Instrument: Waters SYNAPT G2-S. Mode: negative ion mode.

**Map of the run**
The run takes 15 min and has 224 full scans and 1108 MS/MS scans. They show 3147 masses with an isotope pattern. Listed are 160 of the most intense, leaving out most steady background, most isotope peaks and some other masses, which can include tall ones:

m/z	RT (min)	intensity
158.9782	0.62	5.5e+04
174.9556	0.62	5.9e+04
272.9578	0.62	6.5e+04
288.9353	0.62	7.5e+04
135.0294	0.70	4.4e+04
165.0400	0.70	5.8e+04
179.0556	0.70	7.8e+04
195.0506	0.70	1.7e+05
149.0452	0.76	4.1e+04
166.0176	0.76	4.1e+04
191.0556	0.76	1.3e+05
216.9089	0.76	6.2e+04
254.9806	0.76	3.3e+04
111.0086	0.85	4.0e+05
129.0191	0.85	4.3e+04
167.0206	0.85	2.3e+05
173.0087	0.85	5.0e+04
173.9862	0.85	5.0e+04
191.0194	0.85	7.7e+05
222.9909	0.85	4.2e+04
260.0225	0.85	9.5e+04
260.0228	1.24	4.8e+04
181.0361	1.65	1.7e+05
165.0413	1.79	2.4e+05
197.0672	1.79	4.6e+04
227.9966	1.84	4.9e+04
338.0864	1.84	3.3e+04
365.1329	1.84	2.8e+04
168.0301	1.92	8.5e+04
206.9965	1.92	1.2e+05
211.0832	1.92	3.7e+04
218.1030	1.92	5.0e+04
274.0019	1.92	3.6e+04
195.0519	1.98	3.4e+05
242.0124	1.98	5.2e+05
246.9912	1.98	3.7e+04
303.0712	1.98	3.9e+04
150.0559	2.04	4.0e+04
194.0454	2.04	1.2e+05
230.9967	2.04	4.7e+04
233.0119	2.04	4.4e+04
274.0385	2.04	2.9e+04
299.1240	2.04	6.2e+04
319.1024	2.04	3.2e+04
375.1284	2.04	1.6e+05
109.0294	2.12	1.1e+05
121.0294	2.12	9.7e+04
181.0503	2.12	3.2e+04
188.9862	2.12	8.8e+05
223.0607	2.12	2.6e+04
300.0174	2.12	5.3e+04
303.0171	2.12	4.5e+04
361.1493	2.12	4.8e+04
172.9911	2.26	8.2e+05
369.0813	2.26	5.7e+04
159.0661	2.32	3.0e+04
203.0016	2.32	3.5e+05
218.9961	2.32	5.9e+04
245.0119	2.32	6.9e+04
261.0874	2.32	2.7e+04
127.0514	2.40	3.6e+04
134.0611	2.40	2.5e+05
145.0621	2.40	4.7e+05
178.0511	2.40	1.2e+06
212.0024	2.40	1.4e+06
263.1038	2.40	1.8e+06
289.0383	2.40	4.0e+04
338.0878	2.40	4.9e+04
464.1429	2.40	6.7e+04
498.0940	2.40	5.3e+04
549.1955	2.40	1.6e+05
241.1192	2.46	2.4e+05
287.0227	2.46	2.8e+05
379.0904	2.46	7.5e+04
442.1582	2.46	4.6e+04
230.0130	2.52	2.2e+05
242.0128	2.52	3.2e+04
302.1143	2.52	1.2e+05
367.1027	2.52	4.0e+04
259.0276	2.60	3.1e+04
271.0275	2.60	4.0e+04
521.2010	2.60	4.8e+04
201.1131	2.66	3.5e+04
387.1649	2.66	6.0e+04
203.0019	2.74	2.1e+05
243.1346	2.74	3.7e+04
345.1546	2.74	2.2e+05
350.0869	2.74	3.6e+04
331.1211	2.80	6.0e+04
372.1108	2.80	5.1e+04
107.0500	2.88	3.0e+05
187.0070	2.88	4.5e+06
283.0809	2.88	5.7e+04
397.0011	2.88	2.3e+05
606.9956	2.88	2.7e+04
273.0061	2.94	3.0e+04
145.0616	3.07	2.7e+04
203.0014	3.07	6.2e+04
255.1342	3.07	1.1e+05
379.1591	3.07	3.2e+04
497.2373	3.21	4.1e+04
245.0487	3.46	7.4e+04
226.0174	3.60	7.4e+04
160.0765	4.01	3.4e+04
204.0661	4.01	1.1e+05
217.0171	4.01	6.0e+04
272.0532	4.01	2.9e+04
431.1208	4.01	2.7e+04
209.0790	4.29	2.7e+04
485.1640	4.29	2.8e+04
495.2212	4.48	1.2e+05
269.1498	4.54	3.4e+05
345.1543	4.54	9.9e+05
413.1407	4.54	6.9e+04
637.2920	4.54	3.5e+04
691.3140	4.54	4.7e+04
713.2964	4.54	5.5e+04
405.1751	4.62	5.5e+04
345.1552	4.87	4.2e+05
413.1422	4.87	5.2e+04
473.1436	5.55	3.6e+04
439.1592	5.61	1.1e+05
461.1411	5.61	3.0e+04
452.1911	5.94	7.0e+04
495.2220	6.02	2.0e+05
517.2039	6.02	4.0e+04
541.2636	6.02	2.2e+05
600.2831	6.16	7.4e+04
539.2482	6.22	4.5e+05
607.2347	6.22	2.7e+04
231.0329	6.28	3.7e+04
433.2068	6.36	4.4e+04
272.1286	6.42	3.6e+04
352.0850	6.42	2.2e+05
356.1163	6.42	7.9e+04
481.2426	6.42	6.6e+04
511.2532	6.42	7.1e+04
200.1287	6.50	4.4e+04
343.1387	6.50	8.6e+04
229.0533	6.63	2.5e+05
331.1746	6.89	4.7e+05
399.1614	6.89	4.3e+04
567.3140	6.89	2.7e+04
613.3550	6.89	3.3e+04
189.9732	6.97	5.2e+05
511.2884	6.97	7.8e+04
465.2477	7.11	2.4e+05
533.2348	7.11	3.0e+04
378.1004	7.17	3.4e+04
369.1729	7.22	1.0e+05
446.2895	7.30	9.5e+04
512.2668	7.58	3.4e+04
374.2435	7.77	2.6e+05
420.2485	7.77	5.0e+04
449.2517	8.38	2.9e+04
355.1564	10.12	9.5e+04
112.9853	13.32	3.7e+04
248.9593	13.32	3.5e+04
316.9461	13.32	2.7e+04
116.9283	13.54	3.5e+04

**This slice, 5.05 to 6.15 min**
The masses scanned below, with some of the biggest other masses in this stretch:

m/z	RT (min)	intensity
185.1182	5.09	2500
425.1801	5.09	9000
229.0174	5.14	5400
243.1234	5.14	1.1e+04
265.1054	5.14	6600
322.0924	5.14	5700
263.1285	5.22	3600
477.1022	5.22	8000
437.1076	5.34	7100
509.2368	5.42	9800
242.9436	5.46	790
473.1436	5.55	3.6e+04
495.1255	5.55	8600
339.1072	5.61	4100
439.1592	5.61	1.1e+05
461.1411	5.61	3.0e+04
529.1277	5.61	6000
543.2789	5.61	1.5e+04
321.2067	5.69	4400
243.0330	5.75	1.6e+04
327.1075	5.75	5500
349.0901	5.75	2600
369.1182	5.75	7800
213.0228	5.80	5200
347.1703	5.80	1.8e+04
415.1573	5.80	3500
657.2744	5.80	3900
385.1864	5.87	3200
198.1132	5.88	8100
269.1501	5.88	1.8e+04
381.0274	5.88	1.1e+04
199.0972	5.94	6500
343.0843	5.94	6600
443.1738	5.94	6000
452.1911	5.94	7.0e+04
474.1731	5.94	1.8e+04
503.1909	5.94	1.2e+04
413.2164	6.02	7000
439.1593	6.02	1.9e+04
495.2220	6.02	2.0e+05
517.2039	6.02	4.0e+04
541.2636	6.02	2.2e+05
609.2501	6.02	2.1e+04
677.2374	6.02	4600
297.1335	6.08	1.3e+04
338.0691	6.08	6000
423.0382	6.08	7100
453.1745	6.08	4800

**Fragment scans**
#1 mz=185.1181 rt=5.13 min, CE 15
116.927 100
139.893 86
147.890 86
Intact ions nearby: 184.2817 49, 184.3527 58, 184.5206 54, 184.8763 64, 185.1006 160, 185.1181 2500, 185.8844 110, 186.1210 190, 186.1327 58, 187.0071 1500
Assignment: Ion formula probably C10H17O3-. Some main peaks are unassigned, so the spectrum may be mixed.

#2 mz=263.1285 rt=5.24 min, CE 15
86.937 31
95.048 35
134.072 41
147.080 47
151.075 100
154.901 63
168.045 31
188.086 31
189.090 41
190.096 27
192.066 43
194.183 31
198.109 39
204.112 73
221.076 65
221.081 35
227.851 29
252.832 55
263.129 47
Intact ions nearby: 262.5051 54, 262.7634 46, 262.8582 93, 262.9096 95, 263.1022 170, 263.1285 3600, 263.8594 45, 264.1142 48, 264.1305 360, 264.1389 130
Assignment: Ion formula probably C15H19O4-. Some main peaks are unassigned, so the spectrum may be mixed.

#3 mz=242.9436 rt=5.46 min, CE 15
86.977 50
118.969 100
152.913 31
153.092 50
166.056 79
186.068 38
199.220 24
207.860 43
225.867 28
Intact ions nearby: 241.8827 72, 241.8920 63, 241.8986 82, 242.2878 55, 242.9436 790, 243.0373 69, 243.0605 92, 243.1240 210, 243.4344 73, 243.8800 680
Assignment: Ion formula probably C2H6NaO8P2-. This ion alone may not settle the call. Some main peaks are unassigned, so the spectrum may be mixed. The spectrum may be mixed.

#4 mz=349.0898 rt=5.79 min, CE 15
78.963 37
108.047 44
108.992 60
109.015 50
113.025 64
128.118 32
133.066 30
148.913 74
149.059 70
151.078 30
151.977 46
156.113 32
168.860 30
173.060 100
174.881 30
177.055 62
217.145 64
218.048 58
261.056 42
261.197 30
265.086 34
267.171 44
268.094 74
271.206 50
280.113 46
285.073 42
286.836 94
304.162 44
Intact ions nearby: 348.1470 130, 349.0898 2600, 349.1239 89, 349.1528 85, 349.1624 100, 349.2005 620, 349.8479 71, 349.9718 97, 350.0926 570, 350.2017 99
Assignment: Ion formula probably C15H18NaO8-. This ion alone may not settle the call.

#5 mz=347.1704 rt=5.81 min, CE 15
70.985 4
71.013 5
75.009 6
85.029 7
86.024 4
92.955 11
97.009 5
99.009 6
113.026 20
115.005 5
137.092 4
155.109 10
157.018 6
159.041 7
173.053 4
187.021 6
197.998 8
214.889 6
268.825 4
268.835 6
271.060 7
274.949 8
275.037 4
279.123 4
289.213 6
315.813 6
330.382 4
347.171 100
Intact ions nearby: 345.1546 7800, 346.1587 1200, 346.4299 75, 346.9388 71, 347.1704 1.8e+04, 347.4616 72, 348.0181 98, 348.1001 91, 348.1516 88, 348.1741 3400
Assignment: Ion formula probably C16H27O8-.

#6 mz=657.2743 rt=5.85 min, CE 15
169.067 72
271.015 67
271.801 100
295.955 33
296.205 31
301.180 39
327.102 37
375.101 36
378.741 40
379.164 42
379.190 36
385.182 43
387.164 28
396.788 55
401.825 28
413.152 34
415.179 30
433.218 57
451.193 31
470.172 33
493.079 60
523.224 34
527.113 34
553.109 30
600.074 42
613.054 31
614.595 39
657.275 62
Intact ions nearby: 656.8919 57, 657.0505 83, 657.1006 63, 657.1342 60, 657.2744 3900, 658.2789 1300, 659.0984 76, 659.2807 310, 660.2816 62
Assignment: Ion formula C31H45O15-; adduct and structure open. A better scan would help confirm this. Some main peaks are unassigned, so the spectrum may be mixed.

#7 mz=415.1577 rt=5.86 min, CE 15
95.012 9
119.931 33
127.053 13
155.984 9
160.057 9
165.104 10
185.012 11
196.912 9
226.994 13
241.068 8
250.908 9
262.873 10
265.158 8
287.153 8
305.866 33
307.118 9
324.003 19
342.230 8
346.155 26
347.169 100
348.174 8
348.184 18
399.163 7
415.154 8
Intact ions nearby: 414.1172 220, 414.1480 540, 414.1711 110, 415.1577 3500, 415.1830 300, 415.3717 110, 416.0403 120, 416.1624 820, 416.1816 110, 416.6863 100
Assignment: Ion formula probably C17H28NaO10-. This ion alone may not settle the call. Some main peaks are unassigned, so the spectrum may be mixed.

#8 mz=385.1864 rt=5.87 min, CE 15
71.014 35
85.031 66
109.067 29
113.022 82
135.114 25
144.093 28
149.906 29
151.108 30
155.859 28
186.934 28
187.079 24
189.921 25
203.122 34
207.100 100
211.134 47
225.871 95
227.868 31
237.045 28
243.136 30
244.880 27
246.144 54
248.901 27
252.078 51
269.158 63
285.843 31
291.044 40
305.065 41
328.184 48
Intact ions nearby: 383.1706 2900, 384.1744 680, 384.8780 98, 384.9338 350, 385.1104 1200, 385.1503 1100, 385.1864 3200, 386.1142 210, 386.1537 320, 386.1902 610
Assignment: Ion formula probably C19H29O8-. This ion alone may not settle the call. Some main peaks are unassigned, so the spectrum may be mixed. The spectrum may be mixed.

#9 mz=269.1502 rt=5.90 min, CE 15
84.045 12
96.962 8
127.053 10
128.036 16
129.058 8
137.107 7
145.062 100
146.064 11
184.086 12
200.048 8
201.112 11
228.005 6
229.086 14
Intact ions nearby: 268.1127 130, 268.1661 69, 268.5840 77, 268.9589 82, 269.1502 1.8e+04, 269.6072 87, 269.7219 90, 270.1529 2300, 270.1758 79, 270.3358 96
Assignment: Ion C13H21N2O4-, likely [M-H]- of C13H22N2O4; structure open. Class: Carboxylic acids and derivatives. A better scan would help confirm this.
Fragment ions: 84.045 C4H6NO-; 128.036 C5H6NO3-; 137.107 C8H13N2-; 145.062 C5H9N2O3-; 201.112 C10H17O4-

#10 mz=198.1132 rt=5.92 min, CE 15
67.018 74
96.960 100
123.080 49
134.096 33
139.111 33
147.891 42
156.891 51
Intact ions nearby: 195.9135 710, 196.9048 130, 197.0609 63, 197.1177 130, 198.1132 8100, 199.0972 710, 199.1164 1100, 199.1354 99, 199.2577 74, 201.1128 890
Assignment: Ion formula probably C10H16NO3-. A better scan would help confirm this. Some main peaks are unassigned, so the spectrum may be mixed.

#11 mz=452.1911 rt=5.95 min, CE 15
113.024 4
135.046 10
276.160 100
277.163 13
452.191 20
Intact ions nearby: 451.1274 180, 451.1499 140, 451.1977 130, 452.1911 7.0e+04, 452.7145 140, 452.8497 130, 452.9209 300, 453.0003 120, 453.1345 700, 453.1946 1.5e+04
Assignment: Ion C22H30NO9-, likely [M-H]- of C22H31NO9; structure open.
Fragment ions: 113.024 C5H5O3-; 135.046 C8H7O2-; 276.160 C16H22NO3-; 452.191 C22H30NO9- (precursor)
Structure candidates for C22H31NO9 [M-H]-, most likely first: O=C(O)C1OC(Oc2cc(CCCCC(=O)N3CCCCC3)ccc2O)C(O)C(O)C1O (in silico), p=0.07; O=C(O)C1OC(Oc2ccc(CCCCC(=O)N3CCCCC3)cc2O)C(O)C(O)C1O (in silico), p=0.07; not listed, p=0.86

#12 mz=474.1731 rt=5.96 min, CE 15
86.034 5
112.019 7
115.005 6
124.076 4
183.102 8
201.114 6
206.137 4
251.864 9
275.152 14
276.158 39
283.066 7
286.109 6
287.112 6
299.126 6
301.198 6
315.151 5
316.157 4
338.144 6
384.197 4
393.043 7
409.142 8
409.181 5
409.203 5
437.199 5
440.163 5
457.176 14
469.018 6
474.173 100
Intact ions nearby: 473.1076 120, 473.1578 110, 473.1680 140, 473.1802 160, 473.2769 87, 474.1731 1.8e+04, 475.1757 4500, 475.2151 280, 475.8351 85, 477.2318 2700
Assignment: Comes out with scan 11, and together they fit one molecule, C22H31NO9, as [M-H]- there and [M+Na-2H]- here. The ion is then C22H29NNaO9-.
Fragment ions: 115.005 C4H3O4-; 124.076 C7H10NO-; 183.102 C10H15O3-; 201.114 C10H17O4-; 275.152 C13H23O6-; 276.158 C14H23NNaO3-; 299.126 C16H20NaO4-; 316.157 C18H22NO4-; 474.173 C22H29NNaO9- (precursor)

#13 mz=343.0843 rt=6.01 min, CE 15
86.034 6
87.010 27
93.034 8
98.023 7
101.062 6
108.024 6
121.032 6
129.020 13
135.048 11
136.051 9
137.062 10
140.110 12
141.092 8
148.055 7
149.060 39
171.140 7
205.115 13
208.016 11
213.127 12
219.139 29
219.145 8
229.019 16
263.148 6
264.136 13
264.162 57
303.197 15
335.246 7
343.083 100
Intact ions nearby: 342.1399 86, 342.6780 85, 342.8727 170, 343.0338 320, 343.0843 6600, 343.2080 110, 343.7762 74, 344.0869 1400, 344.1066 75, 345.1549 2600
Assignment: Ion C15H19O7S-, likely [M-H]- of C15H20O7S; structure open. A better scan would help confirm this.
Fragment ions: 87.010 C3H3O3-; 93.034 C6H5O-; 101.062 C5H9O2-; 121.032 C4H9O2S-; 129.020 C5H5O4-; 135.048 C5H11O2S-; 137.062 C8H9O2-; 141.092 C8H13O2-; 149.060 C9H9O2-; 219.139 C14H19O2-; 229.019 C9H9O5S-; 343.083 C15H19O7S- (precursor)
Structure candidates for C15H20O7S [M-H]-, most likely first: gamma-CEHC sulfate, Cc1c(OS(=O)(=O)O)cc2c(c1C)OC(C)(CCC(=O)O)CC2, p=0.43; not listed, p=0.57

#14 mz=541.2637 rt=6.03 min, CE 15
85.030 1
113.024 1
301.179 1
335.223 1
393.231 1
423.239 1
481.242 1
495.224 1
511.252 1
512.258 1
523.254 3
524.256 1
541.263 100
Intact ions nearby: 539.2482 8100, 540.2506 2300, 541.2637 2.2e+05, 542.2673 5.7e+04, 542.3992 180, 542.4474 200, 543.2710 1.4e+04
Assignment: Ion formula probably C27H41O11-. A better scan would help confirm this.
Fragment ions: 85.030 C4H5O2-; 113.024 C5H5O3-; 301.179 C19H25O3-; 335.223 C20H31O4-; 393.231 C22H33O6-; 423.239 C23H35O7-; 481.242 C25H37O9-; 495.224 C25H35O10-; 511.252 C26H39O10-; 523.254 C27H39O10-; 541.263 C27H41O11- (precursor)

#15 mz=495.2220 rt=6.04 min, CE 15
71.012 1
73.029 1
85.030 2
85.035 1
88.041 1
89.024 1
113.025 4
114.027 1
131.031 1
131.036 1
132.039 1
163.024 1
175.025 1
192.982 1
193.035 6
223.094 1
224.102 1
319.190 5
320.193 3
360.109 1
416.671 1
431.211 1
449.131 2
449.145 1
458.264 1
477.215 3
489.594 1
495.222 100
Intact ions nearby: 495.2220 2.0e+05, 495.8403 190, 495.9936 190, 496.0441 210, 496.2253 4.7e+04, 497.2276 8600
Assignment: Appears at about the same time as scan 14, whose fragments include this mass, so it may be a piece broken off in the ion source. Going by this scan only: Ion formula probably C25H35O10-.
Fragment ions: 73.029 C3H5O2-; 85.030 C4H5O2-; 89.024 C3H5O3-; 113.025 C5H5O3-; 131.036 C5H7O4-; 163.024 C5H7O6-; 175.025 C6H7O6-; 193.035 C6H9O7-; 319.190 C19H27O4-; 431.211 C24H31O7-; 477.215 C25H33O9-; 495.222 C25H35O10- (precursor)

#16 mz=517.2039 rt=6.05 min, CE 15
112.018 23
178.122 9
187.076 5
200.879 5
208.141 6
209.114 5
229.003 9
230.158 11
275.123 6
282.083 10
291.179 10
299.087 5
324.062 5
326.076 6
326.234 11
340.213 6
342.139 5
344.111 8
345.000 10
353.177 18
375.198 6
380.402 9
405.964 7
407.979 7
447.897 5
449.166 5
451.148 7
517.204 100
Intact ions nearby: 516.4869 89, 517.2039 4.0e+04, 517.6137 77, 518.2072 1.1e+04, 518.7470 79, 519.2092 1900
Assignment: Ion formula probably C25H34NaO10-. This ion alone may not settle the call.

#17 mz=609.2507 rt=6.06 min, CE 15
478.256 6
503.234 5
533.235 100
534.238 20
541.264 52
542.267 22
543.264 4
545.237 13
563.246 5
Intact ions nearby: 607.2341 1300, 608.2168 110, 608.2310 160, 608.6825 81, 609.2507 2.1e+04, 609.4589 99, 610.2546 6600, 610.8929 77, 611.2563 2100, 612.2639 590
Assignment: Ion formula probably C28H42NaO13-. This ion alone may not settle the call.
Fragment ions: 503.234 C27H35O9-; 545.237 C27H38NaO10-; 563.246 C27H40NaO11-

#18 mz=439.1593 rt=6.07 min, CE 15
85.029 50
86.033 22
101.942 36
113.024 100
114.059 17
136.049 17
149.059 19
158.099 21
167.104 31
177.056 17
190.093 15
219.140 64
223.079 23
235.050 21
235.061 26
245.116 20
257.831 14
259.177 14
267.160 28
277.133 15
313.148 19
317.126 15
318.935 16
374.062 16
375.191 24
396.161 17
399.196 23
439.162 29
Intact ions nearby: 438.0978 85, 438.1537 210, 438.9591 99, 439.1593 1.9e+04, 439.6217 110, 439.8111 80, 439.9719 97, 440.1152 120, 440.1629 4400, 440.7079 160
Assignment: Ion formula probably C21H27O10-.

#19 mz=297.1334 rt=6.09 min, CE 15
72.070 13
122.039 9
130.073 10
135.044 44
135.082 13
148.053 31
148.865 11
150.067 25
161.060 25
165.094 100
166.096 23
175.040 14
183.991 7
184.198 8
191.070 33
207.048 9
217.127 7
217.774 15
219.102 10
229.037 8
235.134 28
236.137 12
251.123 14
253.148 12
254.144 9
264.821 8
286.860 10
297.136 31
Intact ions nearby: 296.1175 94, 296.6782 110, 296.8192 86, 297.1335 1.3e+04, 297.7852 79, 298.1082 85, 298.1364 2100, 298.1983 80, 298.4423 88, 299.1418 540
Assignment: Ion formula probably C15H21O6-.
Fragment ions: 135.082 C9H11O-; 161.060 C10H9O2-; 165.094 C10H13O2-; 191.070 C11H11O3-; 219.102 C13H15O3-; 235.134 C14H19O3-; 297.136 C15H21O6- (precursor)

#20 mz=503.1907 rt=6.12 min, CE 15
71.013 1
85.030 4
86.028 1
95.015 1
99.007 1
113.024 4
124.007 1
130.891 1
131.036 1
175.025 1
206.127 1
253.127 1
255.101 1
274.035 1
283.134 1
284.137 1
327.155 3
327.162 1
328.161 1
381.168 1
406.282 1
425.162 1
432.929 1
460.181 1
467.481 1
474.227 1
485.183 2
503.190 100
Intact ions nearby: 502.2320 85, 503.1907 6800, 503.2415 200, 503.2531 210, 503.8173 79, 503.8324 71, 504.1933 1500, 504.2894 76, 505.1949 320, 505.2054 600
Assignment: Ion formula probably C26H31O10-. A better scan would help confirm this.
Fragment ions: 71.013 C3H3O2-; 85.030 C4H5O2-; 95.015 C5H3O2-; 113.024 C5H5O3-; 131.036 C5H7O4-; 175.025 C6H7O6-; 255.101 C16H15O3-; 283.134 C18H19O3-; 327.162 C20H23O4-; 425.162 C24H25O7-; 485.183 C26H29O9-; 503.190 C26H31O10- (precursor)

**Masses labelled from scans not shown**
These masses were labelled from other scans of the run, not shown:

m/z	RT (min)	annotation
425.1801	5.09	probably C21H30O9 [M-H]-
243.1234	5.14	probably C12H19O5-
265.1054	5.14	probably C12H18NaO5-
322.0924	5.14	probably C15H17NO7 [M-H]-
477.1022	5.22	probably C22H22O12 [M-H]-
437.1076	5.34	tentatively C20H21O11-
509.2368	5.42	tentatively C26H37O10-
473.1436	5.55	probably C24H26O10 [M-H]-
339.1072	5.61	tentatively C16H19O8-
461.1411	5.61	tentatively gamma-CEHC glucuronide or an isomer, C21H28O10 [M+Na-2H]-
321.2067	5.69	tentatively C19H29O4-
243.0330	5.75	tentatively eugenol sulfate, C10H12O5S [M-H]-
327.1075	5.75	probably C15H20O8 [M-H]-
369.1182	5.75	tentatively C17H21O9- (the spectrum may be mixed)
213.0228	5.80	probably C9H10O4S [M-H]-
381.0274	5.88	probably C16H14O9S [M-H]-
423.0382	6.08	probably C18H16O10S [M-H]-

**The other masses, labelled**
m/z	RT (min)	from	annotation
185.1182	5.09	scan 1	tentatively C10H17O3- (the spectrum may be mixed)
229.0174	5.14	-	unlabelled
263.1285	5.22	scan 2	tentatively C15H19O4- (the spectrum may be mixed)
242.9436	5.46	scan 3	tentatively C2H6NaO8P2- (the spectrum may be mixed)
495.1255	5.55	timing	probably [M+Na-2H]- of the molecule that gives 473.1436 (C24H26O10)
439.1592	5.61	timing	probably [M-H]- of the molecule that gives 461.1411 (tentatively gamma-CEHC glucuronide or an isomer)
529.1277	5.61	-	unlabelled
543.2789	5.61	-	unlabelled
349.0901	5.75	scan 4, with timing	probably [M+Na-2H]- of the molecule that gives 327.1075 (C15H20O8)
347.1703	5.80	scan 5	tentatively C16H27O8-
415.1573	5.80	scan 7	tentatively C17H28NaO10- (the spectrum may be mixed)
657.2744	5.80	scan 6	probably C31H45O15- (the spectrum may be mixed)
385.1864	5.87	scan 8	tentatively C19H29O8- (the spectrum may be mixed)
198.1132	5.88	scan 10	tentatively C10H16NO3- (the spectrum may be mixed)
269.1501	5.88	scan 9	probably C13H22N2O4 [M-H]-
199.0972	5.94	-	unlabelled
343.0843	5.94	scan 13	probably C15H20O7S [M-H]-
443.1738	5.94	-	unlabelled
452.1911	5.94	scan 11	probably C22H31NO9 [M-H]-
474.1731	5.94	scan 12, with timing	probably [M+Na-2H]- of the molecule that gives 452.1911 (C22H31NO9)
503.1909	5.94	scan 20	tentatively C26H31O10-
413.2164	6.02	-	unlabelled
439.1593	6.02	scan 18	tentatively C21H27O10-
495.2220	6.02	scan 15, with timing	C25H35O10-, probably an in-source fragment of the molecule that gives 541.2636 (tentatively C27H41O11-)
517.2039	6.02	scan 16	tentatively C25H34NaO10-
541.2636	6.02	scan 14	tentatively C27H41O11-
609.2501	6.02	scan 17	tentatively C28H42NaO13-
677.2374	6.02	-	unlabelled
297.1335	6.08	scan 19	tentatively C15H21O6-
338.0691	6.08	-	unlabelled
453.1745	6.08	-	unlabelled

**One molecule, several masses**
- At 5.55 min, 2 masses probably come from one molecule, C24H26O10: 473.1436 [M-H]- and 495.1255 [M+Na-2H]-.
- At 5.61 min, 2 masses probably come from one molecule, tentatively gamma-CEHC glucuronide or an isomer (C21H28O10): 461.1411 [M+Na-2H]- and 439.1592 [M-H]-.
- At 5.75 min, 2 masses probably come from one molecule, C15H20O8: 327.1075 [M-H]- and 349.0901 [M+Na-2H]-.
- At 5.94 min, 2 masses probably come from one molecule, C22H31NO9: 452.1911 [M-H]- and 474.1731 [M+Na-2H]-.